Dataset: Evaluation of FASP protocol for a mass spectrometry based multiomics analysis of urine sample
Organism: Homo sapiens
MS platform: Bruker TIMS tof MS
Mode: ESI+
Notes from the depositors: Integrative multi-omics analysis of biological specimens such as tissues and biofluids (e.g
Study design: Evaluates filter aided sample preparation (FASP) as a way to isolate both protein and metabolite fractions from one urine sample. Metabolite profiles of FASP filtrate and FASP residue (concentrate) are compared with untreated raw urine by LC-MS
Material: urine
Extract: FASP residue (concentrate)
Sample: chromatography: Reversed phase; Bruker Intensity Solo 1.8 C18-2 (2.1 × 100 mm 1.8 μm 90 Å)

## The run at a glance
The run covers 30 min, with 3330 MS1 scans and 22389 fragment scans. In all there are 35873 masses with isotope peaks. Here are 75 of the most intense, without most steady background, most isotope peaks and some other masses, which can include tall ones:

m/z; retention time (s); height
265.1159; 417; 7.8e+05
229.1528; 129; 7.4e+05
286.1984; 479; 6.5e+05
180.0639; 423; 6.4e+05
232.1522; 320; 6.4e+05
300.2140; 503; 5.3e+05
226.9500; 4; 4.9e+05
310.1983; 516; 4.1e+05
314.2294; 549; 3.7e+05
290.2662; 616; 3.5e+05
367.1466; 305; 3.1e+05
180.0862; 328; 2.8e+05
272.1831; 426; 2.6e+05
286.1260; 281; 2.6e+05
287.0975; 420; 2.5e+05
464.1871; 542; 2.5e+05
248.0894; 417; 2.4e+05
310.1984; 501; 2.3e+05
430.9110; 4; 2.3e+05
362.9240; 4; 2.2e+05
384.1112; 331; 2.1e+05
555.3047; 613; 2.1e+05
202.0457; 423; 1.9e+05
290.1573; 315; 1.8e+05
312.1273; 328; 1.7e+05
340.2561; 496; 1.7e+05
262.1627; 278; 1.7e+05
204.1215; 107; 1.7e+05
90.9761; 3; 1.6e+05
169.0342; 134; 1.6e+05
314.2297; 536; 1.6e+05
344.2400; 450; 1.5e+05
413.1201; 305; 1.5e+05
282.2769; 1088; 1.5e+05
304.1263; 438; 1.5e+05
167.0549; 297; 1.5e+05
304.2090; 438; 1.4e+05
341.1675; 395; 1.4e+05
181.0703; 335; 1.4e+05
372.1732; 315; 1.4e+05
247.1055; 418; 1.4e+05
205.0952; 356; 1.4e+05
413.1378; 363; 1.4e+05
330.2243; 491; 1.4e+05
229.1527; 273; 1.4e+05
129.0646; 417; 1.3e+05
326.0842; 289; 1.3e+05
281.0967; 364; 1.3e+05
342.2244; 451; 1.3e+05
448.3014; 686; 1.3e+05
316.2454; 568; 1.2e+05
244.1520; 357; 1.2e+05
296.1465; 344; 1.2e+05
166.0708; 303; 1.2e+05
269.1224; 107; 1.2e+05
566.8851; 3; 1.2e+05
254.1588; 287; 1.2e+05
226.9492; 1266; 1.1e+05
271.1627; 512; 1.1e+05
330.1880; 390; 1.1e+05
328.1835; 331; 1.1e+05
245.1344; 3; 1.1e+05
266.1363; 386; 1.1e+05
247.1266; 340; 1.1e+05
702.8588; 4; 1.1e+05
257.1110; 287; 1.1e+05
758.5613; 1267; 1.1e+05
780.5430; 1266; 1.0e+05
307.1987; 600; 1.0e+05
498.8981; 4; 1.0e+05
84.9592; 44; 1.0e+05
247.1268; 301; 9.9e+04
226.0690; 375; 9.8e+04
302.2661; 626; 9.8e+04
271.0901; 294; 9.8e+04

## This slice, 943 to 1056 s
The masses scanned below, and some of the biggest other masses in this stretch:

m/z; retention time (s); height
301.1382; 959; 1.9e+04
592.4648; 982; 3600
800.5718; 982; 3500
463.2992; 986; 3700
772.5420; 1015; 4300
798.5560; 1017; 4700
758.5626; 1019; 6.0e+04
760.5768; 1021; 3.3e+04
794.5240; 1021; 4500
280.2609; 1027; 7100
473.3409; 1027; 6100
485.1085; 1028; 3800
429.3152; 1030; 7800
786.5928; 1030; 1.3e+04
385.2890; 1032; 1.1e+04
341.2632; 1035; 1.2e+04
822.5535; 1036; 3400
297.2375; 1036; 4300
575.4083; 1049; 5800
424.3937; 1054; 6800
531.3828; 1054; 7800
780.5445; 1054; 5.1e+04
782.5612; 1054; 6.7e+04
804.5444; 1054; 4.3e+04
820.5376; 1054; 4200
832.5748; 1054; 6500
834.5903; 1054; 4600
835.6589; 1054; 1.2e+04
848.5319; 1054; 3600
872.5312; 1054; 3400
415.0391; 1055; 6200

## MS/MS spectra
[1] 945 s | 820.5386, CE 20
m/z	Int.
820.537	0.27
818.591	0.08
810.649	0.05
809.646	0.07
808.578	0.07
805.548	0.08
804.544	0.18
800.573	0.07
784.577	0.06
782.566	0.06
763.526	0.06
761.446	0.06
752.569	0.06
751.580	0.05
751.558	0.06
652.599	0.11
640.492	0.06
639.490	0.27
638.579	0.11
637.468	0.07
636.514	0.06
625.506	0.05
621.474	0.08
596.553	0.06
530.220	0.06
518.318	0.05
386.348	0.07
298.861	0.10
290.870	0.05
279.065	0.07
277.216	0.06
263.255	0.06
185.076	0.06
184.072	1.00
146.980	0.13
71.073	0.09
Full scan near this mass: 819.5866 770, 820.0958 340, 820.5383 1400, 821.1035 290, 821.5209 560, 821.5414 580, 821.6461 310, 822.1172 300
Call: Tentative composition C44H80NNaO9P+. This spectrum alone may not be enough to confirm it. The spectrum may be mixed.

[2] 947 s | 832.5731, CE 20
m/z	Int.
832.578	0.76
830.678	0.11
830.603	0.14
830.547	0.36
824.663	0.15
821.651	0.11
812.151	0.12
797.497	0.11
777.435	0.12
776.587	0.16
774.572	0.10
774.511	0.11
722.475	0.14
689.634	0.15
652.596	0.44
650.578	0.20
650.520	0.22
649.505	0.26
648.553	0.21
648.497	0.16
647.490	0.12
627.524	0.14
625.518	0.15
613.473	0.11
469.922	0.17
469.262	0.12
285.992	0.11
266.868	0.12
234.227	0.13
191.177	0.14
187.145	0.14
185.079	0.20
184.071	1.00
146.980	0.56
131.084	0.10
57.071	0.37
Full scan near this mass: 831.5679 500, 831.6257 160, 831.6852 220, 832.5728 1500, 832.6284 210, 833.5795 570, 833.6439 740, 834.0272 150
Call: Tentative composition C46H84NNaO8P+. This scan alone may not settle the call.

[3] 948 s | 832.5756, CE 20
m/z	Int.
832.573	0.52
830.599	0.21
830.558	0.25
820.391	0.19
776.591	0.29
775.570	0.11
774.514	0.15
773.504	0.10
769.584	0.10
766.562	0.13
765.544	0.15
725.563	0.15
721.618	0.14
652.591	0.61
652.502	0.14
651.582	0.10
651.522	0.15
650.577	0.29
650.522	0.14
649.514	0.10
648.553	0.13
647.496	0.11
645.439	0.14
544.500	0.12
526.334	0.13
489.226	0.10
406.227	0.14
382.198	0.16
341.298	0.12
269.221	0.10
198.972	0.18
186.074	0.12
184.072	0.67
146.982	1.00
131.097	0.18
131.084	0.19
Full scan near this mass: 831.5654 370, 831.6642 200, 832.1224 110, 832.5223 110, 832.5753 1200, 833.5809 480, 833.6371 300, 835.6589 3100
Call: Losses from the precursor: C3H9N to 773.504. Tentatively the lipid PC O-38:5;O (C46H84NO8P, [M+Na]+).

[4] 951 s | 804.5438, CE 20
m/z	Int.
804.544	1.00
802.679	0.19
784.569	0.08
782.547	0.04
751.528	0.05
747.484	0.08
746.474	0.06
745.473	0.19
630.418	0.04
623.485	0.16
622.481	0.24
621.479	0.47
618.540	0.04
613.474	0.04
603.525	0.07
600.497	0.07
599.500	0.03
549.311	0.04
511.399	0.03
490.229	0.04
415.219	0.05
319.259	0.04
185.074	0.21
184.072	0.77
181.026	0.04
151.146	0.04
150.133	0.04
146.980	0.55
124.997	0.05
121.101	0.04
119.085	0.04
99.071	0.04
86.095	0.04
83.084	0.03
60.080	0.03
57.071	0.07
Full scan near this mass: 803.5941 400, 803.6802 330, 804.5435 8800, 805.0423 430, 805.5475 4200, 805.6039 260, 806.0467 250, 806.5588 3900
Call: Composition C44H80NNaO8P+; not identified further. Class: Glycerophospholipids.

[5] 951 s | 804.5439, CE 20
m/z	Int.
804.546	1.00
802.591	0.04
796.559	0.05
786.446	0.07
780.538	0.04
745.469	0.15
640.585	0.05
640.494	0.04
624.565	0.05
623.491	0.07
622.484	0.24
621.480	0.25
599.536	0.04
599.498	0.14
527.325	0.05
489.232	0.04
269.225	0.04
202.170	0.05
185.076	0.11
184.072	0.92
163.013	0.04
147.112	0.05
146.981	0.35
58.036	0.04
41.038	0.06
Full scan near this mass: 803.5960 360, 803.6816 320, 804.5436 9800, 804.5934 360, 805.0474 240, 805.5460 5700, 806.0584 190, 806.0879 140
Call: Composition C44H80NNaO8P+; not identified further. Class: Glycerophospholipids.

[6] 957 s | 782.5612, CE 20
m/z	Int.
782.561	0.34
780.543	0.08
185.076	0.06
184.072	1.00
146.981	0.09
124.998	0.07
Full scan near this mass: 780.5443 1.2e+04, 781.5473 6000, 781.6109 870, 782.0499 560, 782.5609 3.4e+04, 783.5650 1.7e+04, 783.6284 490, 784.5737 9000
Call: Tentative composition C44H81NO8P+. Class: Glycerophospholipids.

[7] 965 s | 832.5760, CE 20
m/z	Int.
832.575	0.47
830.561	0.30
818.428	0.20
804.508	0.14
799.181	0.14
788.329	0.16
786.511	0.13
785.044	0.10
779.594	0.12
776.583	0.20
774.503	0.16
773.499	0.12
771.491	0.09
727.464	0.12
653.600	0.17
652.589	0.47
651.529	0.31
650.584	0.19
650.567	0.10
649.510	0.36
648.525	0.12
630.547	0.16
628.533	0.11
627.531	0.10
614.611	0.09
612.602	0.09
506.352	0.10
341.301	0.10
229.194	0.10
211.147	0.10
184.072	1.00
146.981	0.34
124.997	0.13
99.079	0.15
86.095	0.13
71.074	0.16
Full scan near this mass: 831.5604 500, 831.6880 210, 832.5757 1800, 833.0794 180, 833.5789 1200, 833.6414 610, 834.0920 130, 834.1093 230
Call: Composition C46H84NNaO8P+; not identified further. Class: Glycerophospholipids. Another ion of the same compound would help confirm this.

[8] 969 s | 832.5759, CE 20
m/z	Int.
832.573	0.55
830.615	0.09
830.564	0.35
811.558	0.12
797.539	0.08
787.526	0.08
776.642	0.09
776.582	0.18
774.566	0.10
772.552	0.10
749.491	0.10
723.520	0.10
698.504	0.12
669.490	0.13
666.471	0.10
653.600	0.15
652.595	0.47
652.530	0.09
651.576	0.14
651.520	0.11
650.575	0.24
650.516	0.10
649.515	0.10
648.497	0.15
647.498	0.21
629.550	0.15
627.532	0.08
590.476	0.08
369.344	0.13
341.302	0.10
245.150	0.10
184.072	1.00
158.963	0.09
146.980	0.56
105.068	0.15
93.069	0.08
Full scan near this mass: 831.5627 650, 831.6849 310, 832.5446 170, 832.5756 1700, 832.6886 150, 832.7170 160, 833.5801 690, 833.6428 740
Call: Composition C46H84NNaO8P+; not identified further. Class: Glycerophospholipids. Another ion of the same compound would help confirm this.

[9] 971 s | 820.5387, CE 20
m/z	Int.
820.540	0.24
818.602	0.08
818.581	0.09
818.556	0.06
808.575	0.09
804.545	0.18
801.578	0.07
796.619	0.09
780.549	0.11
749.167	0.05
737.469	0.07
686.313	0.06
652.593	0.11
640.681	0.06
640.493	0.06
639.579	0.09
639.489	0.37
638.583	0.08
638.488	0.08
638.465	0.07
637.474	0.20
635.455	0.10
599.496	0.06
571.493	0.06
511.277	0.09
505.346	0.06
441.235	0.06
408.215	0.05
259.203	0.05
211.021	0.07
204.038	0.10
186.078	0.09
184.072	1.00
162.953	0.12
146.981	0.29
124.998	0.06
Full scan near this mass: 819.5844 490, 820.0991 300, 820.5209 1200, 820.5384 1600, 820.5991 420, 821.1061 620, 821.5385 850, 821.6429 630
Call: Tentative composition C46H79NO9P+. This scan alone may not settle the call. The spectrum may be mixed.

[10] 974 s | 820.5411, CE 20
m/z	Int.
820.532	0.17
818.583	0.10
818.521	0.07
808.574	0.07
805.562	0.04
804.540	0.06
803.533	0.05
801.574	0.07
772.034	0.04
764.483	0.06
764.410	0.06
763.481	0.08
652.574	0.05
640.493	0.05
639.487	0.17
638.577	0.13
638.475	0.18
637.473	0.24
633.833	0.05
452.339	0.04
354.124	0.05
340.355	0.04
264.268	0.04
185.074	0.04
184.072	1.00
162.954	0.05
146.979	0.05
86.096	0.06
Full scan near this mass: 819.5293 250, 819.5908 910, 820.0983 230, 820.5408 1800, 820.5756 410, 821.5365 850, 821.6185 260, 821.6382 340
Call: Tentative composition C46H79NO9P+. Class: Glycerophospholipids. The spectrum may be mixed.

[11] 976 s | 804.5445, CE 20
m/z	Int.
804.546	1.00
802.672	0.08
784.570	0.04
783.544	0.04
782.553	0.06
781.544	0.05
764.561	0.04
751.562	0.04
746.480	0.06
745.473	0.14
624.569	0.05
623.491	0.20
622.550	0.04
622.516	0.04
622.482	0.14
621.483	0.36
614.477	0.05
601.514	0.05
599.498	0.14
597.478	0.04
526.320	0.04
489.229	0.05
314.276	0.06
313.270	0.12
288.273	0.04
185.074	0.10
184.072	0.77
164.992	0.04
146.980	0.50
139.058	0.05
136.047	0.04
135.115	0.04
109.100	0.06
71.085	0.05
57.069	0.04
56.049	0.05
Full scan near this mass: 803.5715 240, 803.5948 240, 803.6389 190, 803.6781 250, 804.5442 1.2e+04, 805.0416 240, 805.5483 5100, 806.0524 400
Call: Losses from the precursor: C3H9N to 745.473. Tentatively the lipid PC 38:7 (C46H78NO8P, [M+H]+).

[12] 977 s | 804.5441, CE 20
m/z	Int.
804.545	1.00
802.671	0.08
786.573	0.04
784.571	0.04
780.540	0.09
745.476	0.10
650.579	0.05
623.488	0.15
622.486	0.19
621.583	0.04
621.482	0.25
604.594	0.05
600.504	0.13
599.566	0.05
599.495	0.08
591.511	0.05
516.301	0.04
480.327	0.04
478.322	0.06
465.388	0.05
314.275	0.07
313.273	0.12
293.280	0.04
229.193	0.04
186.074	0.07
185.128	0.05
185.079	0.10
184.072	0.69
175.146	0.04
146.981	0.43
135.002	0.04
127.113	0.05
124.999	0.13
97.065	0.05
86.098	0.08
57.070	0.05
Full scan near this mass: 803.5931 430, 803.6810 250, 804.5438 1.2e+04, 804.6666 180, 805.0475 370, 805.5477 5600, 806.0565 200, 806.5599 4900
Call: Probably PC 38:7, C46H78NO8P, as [M+H]+.

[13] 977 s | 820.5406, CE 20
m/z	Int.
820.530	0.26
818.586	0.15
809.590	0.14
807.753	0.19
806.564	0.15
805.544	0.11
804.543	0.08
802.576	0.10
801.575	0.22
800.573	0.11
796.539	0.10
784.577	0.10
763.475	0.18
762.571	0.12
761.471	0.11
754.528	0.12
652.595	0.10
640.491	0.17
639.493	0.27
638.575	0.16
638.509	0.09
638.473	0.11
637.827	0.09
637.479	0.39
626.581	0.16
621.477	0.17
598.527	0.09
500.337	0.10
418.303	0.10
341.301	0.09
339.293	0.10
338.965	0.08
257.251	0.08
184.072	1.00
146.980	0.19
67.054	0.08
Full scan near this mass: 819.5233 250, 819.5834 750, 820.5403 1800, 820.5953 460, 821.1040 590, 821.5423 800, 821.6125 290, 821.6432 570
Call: Tentative composition C44H80NNaO9P+. Another ion of the same compound would help confirm this. The spectrum may be mixed.

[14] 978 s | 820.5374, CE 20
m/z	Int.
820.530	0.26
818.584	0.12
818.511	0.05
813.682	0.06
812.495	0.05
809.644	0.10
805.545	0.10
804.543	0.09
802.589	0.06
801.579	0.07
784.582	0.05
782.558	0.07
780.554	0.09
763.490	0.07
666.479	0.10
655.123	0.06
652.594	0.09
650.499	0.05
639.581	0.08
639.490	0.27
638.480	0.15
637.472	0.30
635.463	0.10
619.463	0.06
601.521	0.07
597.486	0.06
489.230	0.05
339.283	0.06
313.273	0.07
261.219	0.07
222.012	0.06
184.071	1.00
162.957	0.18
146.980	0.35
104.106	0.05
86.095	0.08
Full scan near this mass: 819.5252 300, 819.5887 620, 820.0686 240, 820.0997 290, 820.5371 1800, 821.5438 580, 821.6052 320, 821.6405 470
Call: Tentative composition C46H79NO9P+. This scan alone may not settle the call.

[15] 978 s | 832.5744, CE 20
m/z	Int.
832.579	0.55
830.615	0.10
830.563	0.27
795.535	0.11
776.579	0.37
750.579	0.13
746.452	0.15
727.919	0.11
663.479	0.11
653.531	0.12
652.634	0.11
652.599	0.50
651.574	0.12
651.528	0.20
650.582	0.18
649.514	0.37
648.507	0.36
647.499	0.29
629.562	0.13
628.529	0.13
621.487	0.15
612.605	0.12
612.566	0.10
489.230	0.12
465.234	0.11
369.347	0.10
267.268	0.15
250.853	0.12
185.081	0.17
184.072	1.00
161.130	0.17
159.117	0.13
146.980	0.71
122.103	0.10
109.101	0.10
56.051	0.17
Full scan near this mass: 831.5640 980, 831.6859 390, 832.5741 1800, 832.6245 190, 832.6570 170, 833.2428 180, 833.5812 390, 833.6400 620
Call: Tentatively the lipid PC 40:7 (C48H82NO8P, [M+H]+). This scan alone may not settle the call.

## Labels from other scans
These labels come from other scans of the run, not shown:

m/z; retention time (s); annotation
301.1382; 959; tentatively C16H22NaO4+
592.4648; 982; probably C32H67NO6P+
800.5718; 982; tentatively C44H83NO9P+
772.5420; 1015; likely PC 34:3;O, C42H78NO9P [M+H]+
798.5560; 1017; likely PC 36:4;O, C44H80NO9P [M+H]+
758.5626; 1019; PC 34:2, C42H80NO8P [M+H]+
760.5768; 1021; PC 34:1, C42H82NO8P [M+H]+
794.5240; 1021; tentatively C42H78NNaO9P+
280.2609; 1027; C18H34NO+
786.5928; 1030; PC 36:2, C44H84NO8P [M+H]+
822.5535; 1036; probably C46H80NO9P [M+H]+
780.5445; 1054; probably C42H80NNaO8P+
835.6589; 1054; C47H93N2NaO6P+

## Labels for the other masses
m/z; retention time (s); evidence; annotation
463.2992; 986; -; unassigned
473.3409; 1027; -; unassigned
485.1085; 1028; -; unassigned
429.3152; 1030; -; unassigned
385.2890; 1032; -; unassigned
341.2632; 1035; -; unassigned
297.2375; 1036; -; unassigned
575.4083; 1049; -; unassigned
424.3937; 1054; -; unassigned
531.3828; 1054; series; likely a PEG-type polymer or detergent, in a series with steps of C2H4O
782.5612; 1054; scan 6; tentatively C44H81NO8P+
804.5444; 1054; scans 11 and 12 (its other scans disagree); likely PC 38:7, C46H78NO8P [M+H]+
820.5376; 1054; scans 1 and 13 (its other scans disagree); tentatively C44H80NNaO9P+ (the spectrum may be mixed)
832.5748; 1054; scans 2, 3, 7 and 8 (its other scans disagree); tentatively PC O-38:5;O, C46H84NO8P [M+Na]+
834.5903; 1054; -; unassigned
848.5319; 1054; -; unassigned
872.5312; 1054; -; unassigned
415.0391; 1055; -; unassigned